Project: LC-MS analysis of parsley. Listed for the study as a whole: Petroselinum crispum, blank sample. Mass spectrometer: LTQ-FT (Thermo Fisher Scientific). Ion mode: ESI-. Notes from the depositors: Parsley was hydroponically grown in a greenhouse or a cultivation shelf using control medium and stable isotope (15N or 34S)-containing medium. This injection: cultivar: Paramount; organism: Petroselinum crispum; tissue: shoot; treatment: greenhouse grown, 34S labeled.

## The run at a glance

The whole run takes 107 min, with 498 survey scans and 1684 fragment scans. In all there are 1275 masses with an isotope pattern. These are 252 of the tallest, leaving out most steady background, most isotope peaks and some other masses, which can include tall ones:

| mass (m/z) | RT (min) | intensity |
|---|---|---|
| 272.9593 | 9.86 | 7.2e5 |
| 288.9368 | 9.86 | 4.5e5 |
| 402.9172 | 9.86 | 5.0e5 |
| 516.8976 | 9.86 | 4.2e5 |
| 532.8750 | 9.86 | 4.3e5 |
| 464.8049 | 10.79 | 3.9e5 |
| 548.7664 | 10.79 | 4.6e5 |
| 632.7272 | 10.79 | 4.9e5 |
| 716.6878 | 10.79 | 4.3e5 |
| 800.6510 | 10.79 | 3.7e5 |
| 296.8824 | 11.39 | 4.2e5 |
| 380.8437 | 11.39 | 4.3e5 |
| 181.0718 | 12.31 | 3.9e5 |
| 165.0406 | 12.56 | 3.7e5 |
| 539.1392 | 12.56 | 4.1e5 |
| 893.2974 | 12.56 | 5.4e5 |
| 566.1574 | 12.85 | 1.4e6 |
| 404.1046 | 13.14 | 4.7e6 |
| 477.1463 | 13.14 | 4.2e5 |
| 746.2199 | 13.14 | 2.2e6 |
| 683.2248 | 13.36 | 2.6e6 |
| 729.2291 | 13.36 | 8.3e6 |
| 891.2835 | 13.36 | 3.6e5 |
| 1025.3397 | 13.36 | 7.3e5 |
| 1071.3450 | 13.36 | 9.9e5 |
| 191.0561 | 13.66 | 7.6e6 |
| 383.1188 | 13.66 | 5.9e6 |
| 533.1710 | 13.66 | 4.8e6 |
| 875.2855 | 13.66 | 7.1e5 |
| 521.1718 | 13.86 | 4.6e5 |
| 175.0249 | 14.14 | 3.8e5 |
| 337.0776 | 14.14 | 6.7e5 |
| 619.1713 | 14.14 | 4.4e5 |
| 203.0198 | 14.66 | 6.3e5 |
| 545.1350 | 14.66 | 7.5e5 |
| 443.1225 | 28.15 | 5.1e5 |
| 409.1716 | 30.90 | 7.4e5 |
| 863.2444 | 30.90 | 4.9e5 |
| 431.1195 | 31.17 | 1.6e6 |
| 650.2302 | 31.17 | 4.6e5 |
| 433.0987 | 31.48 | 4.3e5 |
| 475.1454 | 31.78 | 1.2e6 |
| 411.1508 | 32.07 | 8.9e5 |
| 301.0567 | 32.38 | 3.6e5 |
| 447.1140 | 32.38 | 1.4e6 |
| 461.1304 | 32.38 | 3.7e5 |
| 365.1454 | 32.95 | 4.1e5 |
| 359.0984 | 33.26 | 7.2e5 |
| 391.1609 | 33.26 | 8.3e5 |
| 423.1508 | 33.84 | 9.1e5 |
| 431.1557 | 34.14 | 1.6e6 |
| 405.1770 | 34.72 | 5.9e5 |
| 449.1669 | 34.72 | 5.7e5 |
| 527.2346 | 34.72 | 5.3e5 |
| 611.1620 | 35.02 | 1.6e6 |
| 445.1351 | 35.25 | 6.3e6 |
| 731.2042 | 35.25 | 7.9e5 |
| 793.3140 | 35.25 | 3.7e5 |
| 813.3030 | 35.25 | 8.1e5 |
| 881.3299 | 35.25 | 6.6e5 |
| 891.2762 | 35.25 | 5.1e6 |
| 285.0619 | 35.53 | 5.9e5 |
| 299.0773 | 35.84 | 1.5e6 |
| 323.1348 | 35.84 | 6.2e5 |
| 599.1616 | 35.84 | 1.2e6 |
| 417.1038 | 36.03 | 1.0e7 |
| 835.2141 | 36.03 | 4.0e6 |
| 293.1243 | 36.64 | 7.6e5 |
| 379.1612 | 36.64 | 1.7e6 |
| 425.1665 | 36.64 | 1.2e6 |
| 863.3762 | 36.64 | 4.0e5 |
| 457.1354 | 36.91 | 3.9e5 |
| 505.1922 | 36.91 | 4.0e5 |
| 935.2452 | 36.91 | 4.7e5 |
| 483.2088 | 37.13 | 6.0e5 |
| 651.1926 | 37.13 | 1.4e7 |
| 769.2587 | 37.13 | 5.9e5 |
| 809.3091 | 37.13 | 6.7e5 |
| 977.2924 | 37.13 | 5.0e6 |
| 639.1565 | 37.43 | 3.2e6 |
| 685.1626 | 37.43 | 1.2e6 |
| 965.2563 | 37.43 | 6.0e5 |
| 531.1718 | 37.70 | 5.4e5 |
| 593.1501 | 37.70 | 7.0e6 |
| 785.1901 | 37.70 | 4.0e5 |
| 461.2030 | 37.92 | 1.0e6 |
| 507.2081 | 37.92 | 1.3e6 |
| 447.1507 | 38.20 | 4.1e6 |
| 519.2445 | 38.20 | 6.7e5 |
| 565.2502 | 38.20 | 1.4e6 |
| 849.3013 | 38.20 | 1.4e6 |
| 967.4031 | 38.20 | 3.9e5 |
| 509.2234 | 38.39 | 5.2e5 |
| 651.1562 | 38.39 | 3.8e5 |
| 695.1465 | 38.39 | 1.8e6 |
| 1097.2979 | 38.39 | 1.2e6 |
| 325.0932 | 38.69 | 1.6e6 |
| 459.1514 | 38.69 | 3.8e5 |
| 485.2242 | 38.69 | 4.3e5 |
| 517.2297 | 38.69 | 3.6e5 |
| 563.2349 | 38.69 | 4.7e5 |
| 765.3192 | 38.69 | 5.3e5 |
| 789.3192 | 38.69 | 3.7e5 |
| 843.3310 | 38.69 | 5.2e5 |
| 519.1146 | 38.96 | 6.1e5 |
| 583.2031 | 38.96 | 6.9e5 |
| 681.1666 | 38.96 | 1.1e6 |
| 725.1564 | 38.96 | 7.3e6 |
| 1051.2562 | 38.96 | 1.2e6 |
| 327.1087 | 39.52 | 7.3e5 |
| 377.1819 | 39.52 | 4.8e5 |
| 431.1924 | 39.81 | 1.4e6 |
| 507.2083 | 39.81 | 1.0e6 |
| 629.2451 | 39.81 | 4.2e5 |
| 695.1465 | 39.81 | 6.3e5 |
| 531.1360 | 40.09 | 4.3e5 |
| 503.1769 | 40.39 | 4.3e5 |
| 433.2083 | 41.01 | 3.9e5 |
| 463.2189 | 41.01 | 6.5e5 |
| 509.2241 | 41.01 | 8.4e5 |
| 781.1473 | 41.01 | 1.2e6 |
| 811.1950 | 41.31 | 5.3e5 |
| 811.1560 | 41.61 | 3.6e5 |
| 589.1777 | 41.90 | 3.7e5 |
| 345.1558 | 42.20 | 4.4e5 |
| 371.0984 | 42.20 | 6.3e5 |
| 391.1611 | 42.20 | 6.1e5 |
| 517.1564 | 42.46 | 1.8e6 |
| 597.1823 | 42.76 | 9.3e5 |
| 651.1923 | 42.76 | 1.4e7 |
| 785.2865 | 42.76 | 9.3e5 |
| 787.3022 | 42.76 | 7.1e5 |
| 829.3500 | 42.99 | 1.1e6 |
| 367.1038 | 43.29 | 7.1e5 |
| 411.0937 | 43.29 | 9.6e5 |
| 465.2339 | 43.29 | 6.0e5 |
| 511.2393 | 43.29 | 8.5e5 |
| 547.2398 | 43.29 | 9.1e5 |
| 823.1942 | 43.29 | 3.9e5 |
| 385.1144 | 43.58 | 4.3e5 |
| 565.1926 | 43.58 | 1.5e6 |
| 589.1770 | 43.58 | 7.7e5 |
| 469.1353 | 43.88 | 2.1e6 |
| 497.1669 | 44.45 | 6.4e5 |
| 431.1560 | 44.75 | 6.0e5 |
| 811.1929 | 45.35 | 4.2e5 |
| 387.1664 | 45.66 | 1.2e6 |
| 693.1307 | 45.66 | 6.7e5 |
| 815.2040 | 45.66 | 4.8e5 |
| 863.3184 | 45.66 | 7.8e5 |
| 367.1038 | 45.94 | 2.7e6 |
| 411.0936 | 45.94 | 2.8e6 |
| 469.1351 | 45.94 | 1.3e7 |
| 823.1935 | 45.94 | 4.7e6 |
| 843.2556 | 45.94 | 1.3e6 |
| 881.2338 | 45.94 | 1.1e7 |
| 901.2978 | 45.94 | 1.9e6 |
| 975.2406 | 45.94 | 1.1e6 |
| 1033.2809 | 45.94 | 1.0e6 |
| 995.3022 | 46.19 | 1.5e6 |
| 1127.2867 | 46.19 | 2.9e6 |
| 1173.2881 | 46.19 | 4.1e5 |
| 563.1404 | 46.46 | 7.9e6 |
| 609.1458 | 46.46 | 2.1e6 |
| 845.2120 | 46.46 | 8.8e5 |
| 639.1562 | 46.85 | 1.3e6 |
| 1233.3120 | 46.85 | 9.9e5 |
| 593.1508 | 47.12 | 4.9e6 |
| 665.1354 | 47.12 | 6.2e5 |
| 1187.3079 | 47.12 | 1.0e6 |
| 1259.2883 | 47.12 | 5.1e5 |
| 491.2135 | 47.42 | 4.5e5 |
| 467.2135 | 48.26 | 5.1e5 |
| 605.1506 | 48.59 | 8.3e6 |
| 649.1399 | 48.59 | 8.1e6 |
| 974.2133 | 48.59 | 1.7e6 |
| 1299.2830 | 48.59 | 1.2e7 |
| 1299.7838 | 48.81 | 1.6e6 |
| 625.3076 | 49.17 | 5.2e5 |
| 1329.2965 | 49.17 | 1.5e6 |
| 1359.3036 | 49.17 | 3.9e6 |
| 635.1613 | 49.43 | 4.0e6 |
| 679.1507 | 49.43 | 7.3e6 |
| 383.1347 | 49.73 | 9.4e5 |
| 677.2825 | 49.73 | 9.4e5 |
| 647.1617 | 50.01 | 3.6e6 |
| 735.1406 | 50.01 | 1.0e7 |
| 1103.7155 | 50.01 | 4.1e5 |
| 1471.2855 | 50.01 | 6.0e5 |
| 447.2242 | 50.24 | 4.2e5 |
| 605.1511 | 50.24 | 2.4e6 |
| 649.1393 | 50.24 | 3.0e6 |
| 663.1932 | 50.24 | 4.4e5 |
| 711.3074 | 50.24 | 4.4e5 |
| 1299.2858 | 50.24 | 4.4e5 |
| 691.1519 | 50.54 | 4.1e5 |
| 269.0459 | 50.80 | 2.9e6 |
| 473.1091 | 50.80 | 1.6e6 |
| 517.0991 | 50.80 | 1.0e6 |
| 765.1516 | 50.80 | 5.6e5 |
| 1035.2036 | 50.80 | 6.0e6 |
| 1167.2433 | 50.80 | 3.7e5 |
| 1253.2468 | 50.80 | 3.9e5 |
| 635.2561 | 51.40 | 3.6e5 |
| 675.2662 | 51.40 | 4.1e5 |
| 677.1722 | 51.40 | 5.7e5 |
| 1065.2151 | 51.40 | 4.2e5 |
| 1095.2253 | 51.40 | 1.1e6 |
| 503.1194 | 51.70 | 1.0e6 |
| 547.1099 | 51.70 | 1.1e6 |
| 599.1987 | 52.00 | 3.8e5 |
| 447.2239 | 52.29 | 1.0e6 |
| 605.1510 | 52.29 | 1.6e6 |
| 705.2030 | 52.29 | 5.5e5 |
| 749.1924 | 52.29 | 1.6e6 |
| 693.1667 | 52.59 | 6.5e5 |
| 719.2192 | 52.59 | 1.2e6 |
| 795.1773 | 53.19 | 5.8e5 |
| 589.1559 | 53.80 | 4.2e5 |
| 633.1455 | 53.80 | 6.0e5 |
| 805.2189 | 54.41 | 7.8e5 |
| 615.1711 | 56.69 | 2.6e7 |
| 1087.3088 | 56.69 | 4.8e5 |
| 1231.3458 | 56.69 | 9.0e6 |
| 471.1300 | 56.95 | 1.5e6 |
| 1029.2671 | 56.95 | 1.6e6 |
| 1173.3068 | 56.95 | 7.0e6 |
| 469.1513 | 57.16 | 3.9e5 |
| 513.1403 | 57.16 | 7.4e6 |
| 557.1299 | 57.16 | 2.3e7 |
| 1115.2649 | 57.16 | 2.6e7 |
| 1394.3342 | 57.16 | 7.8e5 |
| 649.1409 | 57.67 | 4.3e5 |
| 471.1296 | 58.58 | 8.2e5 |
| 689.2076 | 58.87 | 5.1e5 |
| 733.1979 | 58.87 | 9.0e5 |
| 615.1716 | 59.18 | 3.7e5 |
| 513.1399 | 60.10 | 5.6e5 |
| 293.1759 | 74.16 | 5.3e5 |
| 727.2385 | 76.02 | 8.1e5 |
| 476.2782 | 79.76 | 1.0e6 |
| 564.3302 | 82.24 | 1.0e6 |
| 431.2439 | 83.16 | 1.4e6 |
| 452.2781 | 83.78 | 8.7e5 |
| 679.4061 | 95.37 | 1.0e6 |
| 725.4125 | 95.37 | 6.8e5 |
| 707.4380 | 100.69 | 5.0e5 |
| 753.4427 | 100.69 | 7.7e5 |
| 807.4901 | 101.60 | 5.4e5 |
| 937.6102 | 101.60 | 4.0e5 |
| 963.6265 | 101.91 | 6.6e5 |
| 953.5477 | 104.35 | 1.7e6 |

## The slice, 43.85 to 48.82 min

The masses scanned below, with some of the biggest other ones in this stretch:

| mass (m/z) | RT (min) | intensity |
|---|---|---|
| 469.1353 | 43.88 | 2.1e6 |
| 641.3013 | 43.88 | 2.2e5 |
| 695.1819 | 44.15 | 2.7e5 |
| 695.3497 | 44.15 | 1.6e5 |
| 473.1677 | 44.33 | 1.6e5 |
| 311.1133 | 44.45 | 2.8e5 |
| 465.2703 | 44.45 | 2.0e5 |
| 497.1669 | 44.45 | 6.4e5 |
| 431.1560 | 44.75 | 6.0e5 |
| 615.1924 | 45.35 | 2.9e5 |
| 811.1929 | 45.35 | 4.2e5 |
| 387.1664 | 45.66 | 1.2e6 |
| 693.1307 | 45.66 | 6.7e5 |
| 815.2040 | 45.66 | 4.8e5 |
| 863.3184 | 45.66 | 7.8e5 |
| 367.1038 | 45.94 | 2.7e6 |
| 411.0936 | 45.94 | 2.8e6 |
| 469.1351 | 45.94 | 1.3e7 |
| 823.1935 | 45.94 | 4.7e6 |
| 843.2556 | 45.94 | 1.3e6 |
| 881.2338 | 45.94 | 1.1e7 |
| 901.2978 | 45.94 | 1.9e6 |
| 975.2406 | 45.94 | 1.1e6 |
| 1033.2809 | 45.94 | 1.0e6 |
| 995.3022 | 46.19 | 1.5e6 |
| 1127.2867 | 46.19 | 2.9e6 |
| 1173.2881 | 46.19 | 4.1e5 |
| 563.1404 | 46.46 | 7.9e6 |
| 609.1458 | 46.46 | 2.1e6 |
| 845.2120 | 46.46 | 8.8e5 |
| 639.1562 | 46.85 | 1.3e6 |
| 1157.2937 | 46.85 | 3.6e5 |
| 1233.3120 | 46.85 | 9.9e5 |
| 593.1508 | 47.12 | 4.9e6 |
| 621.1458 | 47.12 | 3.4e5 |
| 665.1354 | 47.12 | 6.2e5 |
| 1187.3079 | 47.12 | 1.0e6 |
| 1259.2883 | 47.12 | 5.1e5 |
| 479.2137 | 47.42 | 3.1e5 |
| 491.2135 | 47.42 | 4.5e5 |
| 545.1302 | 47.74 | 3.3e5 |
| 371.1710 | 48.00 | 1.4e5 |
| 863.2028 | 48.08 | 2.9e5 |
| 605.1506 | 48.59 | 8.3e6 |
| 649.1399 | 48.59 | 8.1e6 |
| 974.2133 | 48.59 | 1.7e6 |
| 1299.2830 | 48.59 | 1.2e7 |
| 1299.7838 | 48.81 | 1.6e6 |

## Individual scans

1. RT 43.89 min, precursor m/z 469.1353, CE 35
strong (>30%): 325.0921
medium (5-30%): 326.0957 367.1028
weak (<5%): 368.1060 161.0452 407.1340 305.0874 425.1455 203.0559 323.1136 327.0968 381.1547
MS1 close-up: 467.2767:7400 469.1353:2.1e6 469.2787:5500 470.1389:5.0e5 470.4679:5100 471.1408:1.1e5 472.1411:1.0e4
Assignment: C21H25O12-; most likely C21H26O12 as [M-H]-. No structure assigned.
Peak assignments:
  367.1028: C17H19O9-
  325.0921: C15H17O8-

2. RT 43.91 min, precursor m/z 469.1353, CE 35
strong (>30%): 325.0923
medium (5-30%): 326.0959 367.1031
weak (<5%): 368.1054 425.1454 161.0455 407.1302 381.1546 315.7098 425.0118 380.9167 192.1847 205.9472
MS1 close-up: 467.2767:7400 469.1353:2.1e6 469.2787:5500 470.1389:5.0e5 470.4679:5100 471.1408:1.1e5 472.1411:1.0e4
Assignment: C21H25O12-; most likely C21H26O12 as [M-H]-. No structure assigned.
Peak assignments:
  425.1454: C20H25O10-
  367.1031: C17H19O9-
  325.0923: C15H17O8-

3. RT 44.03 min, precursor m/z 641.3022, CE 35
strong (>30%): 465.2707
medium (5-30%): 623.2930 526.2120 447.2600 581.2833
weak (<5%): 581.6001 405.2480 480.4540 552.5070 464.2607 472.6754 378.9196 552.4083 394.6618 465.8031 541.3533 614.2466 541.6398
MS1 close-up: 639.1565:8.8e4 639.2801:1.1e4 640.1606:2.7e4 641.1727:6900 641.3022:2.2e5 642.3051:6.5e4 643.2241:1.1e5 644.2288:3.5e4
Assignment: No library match. Ranked ion formulas (unconfirmed): C28H49O16-, score 0.93. The first would be C28H50O16 as [M-H]-. Under C28H49O16-: assigned ions: 623.2930 C28H47O15-, 581.2833 C26H45O14-, 465.2707 C22H41O10-, 447.2600 C22H39O9-, 405.2480 C20H37O8-. Precursor loses H2O to 623.2930, C6H8O6 to 465.2707.

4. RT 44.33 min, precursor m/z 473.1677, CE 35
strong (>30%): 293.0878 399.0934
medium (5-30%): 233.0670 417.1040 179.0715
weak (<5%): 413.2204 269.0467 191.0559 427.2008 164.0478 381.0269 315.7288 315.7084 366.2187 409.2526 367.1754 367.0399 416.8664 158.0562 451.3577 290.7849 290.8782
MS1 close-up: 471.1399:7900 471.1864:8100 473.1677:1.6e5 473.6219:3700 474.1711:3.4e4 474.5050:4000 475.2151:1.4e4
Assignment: C21H29O12-; most likely C21H30O12 as [M-H]-. No structure assigned.
Peak assignments:
  417.1040: C17H21O12-
  399.0934: C17H19O11-
  293.0878: C11H17O9-
  233.0670: C9H13O7-
  179.0715: C10H11O3-
Possible structures for C20H28O10 [M+HCOO]- (probability):
  Furcatin, C=CCc1ccc(OC2OC(COC3OCC(O)(CO)C3O)C(O)C(O)C2O)cc1, p=10%
  none of these, p=90%

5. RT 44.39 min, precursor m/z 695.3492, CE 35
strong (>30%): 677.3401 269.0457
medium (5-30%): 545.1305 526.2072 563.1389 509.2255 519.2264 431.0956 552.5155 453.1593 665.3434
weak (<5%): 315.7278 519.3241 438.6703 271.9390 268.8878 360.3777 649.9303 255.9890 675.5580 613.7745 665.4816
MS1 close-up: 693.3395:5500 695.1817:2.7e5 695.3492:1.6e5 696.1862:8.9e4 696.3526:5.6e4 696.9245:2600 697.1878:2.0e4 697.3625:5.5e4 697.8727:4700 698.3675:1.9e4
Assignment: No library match. Ranked ion formulas (unconfirmed): C33H51N4O12-, score 0.12. Precursor loses H2O to 677.3401. The spectrum may be mixed.

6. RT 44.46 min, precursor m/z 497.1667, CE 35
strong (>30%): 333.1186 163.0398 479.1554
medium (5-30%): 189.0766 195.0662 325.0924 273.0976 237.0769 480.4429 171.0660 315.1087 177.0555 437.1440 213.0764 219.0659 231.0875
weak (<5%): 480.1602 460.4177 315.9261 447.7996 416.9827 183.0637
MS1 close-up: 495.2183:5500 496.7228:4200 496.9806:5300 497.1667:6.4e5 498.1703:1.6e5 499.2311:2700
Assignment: C23H29O12-; most likely C23H30O12 as [M-H]-. No structure assigned.
Peak assignments:
  479.1554: C23H27O11-
  437.1440: C21H25O10-
  333.1186: C14H21O9-
  325.0924: C15H17O8-
  315.1087: C14H19O8-
  273.0976: C12H17O7-
  237.0769: C12H13O5-
  231.0875: C10H15O6-
  219.0659: C12H11O4-
  213.0764: C10H13O5-
  195.0662: C10H11O4-
  189.0766: C8H13O5-
  177.0555: C10H9O3-
  171.0660: C8H11O4-
  163.0398: C9H7O3-

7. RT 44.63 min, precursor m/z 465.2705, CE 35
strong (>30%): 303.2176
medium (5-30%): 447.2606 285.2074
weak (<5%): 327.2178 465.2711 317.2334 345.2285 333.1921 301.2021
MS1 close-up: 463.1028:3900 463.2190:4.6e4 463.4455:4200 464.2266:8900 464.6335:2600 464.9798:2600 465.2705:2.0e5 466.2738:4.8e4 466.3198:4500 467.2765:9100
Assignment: Tentative composition C22H41O10-.
Peak assignments:
  465.2711: precursor
  447.2606: C22H39O9-
  327.2178: C18H31O5-
  303.2176: C16H31O5-
  285.2074: C16H29O4-

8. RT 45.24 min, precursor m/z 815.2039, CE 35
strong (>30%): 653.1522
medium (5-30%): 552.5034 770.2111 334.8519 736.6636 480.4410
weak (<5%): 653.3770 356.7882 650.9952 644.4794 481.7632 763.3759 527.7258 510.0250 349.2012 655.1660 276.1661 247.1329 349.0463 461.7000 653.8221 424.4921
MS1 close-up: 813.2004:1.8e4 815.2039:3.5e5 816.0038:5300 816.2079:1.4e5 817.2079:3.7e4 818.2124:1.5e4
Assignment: The ion is C38H39O20-.
Peak assignments:
  653.1522: C32H29O15-

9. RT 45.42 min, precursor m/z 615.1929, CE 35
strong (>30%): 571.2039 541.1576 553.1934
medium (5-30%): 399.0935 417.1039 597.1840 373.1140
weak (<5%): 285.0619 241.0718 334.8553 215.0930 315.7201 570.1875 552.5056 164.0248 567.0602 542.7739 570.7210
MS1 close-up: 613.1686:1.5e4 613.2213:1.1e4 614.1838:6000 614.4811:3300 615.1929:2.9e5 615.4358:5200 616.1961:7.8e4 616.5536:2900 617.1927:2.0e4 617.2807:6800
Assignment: Tentative composition C27H35O16-.
Peak assignments:
  597.1840: C27H33O15-
  571.2039: C26H35O14-
  553.1934: C26H33O13-
  541.1576: C24H29O14-
  417.1039: C17H21O12-
  399.0935: C17H19O11-
  373.1140: C16H21O10-
  285.0619: C12H13O8-

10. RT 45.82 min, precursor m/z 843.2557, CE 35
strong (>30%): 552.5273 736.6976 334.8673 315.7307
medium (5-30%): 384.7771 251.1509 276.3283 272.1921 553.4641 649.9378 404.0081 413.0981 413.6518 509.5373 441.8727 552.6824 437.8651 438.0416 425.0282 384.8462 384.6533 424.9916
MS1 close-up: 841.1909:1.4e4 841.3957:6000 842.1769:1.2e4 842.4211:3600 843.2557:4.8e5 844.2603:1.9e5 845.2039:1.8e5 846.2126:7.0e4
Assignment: Tentative composition C37H47O22-. Some main peaks are unassigned, so the spectrum may be mixed.

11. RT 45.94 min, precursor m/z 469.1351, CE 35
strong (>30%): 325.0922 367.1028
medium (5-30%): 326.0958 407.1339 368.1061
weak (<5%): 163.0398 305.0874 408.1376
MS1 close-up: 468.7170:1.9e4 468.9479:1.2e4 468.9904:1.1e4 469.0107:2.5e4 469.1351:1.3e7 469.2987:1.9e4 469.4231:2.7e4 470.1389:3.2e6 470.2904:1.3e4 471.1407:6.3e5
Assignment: C21H25O12-; most likely C21H26O12 as [M-H]-. No structure assigned.
Peak assignments:
  407.1339: C20H23O9-
  367.1028: C17H19O9-
  325.0922: C15H17O8-
  163.0398: C9H7O3-

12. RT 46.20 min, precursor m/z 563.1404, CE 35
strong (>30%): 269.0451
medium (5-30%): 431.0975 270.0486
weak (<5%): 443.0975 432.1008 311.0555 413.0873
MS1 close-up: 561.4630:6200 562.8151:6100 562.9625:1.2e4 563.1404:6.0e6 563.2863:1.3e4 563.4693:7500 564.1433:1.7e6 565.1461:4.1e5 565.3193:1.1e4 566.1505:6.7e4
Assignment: [M-H]-, C26H28O14, O=c1cc(-c2ccc(O)cc2)oc2cc(OC3OC(CO)C(O)C(O)C3OC3OCC(O)(CO)C3O)cc(O)c12, Apiin [level 2] Ambiguous: Ambocin (O=c1c(-c2ccc(O)cc2)coc2cc(OC3OC(COC4OCC(O)(CO)C4O)C(O)C(O)C3O)cc(O)c12) fits too.
Peak assignments:
  443.0975: C22H19O10-
  431.0975: C21H19O10-
  413.0873: C21H17O9-
  311.0555: C17H11O6-
  269.0451: C15H9O5-

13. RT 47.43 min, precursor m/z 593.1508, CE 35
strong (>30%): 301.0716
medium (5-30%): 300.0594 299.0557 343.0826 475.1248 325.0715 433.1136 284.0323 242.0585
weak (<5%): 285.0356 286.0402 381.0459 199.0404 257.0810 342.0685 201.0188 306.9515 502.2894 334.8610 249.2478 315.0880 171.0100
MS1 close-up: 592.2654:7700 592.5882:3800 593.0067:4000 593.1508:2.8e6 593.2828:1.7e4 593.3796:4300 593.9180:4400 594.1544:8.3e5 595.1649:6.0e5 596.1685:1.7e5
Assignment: C27H29O15-; most likely C27H30O15 as [M-H]-. No structure assigned.
Peak assignments:
  475.1248: C23H23O11-
  433.1136: C21H21O10-
  343.0826: C18H15O7-
  325.0715: C18H13O6-
  301.0716: C16H13O6-
  299.0557: C16H11O6-

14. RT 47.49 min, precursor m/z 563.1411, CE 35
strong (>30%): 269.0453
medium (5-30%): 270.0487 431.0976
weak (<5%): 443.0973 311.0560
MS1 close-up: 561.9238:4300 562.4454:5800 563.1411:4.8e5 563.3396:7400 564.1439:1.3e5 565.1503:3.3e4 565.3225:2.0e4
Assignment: C26H27O14-; most likely C26H28O14 as [M-H]-. No structure assigned.
Peak assignments:
  431.0976: C21H19O10-
  269.0453: C15H9O5-
Possible structures for C26H28O14 [M-H]- (probability):
  Apiin, O=c1cc(-c2ccc(O)cc2)oc2cc(OC3OC(CO)C(O)C(O)C3OC3OCC(O)(CO)C3O)cc(O)c12, p=32%
  O=c1c(-c2ccc(O)cc2)coc2cc(OC3OC(COC4OCC(O)C(O)C4O)C(O)C(O)C3O)cc(O)c12, p=6%
  O=c1cc(-c2ccc(O)cc2)oc2cc(OC3OC(CO)C(OC4OCC(O)(CO)C4O)C(O)C3O)cc(O)c12, p=5%
  Ambocin, O=c1c(-c2ccc(O)cc2)coc2cc(OC3OC(COC4OCC(O)(CO)C4O)C(O)C(O)C3O)cc(O)c12, p=5%
  none of these, p=52%

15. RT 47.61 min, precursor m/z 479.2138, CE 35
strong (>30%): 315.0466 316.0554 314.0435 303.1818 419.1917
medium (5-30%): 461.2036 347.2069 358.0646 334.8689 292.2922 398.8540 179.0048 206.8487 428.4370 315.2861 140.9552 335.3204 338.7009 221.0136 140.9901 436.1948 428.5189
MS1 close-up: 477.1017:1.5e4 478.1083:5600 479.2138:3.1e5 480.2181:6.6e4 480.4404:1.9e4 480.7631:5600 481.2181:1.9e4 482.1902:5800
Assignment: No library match. Formula: undetermined. Precursor loses H2O to 461.2036, C2H4O2 to 419.1917, C6H8O6 to 303.1818.

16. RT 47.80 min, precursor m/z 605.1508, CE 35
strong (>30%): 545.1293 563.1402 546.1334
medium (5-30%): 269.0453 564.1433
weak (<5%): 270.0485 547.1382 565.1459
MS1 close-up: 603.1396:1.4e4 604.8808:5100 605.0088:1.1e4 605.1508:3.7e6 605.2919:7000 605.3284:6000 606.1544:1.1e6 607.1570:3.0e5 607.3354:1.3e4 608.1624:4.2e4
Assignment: The ion is C28H29O15-.
Peak assignments:
  563.1402: C26H27O14-
  545.1293: C26H25O13-
  269.0453: C15H9O5-

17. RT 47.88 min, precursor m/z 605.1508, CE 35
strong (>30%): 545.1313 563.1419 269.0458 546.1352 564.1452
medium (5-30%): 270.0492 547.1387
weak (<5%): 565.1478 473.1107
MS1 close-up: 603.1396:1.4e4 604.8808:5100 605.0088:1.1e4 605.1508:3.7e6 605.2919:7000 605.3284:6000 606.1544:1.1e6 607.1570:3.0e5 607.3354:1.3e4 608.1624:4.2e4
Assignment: The ion is C28H29O15-.
Peak assignments:
  563.1419: C26H27O14-
  545.1313: C26H25O13-
  269.0458: C15H9O5-

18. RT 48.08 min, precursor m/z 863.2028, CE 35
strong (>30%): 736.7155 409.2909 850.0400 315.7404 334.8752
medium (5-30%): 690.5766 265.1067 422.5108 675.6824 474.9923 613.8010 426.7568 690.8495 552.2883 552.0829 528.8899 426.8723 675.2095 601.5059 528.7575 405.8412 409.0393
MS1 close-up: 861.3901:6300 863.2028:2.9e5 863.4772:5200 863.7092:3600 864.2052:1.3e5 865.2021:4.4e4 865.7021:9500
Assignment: Tentative composition C42H39O20-. Some main peaks are unassigned, so the spectrum may be mixed.

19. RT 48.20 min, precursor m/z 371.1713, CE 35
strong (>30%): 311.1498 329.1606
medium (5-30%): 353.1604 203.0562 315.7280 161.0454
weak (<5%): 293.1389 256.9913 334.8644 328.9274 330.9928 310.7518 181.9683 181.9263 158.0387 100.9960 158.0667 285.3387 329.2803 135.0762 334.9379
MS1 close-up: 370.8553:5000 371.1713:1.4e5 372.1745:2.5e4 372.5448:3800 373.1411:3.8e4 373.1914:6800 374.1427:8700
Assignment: The ion is C18H27O8-.
Peak assignments:
  353.1604: C18H25O7-
  329.1606: C16H25O7-
  311.1498: C16H23O6-
  203.0562: C8H11O6-
  161.0454: C6H9O5-

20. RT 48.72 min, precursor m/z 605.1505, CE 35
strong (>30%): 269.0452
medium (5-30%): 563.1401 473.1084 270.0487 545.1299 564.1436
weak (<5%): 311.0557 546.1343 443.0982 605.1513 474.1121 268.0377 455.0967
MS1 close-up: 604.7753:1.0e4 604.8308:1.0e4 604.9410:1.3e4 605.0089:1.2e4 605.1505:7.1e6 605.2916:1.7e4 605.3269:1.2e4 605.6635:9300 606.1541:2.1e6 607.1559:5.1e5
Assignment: The ion is C28H29O15-.
Peak assignments:
  605.1513: precursor
  563.1401: C26H27O14-
  545.1299: C26H25O13-
  473.1084: C23H21O11-
  269.0452: C15H9O5-

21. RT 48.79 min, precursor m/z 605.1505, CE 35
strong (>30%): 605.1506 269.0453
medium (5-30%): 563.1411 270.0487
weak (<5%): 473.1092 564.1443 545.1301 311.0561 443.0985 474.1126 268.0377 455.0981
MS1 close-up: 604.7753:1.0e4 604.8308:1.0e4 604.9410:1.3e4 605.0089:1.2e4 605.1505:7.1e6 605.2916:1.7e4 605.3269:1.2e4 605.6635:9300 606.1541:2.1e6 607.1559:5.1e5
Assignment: The ion is C28H29O15-.
Peak assignments:
  605.1506: precursor
  563.1411: C26H27O14-
  473.1092: C23H21O11-
  269.0453: C15H9O5-

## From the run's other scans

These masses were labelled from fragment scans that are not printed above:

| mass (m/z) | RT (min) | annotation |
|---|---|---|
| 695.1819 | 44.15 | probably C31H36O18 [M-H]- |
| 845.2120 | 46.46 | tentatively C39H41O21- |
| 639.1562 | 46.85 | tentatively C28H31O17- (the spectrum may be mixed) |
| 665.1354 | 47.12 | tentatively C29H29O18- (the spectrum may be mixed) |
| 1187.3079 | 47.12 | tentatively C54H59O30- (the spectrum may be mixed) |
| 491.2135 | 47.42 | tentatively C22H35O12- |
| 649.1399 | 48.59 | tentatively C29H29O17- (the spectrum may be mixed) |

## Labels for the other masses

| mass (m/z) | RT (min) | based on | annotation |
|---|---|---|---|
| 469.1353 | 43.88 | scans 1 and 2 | probably C21H26O12 [M-H]- |
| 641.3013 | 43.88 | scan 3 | unlabelled |
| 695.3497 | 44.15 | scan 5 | unlabelled |
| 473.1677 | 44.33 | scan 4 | probably C21H30O12 [M-H]- |
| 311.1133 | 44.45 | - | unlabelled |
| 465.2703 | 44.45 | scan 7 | tentatively C22H41O10- |
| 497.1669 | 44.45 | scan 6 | probably C23H30O12 [M-H]- |
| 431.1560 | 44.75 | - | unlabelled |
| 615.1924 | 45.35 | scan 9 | tentatively C27H35O16- |
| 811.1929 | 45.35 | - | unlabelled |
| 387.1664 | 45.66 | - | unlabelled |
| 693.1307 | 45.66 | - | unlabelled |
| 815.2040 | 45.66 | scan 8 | C38H39O20- |
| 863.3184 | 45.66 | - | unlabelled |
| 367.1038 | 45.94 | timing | probably an in-source fragment of the molecule that gives 469.1351 (C21H26O12) |
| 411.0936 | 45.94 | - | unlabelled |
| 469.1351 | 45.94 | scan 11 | probably C21H26O12 [M-H]- |
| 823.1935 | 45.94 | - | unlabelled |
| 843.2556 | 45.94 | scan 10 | tentatively C37H47O22- (the spectrum may be mixed) |
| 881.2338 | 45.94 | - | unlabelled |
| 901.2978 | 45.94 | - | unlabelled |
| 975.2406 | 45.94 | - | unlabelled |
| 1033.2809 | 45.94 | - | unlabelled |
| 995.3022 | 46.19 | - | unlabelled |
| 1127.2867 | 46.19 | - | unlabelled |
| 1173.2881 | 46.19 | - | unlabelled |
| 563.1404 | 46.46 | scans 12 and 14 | putatively Apiin or an isomer, C26H28O14 [M-H]- |
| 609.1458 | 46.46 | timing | probably [M+HCOO]- of the molecule that gives 563.1404 (putatively Apiin or an isomer) |
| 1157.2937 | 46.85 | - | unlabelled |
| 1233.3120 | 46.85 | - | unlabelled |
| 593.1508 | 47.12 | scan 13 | probably C27H30O15 [M-H]- |
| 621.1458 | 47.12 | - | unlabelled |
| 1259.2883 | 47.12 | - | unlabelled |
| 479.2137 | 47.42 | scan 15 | unlabelled |
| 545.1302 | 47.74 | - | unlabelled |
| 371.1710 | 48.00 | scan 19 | C18H27O8- |
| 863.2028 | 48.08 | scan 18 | tentatively C42H39O20- (the spectrum may be mixed) |
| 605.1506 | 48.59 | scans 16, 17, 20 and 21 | C28H29O15- |
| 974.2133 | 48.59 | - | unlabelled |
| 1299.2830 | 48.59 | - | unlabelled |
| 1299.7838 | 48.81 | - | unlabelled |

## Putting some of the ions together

- At 45.94 min, 2 masses probably come from one molecule, C21H26O12: 469.1351 [M-H]- and 367.1038 fragment.
- At 46.46 min, 2 masses probably come from one molecule, putatively Apiin or an isomer (C26H28O14): 563.1404 [M-H]- and 609.1458 [M+HCOO]-.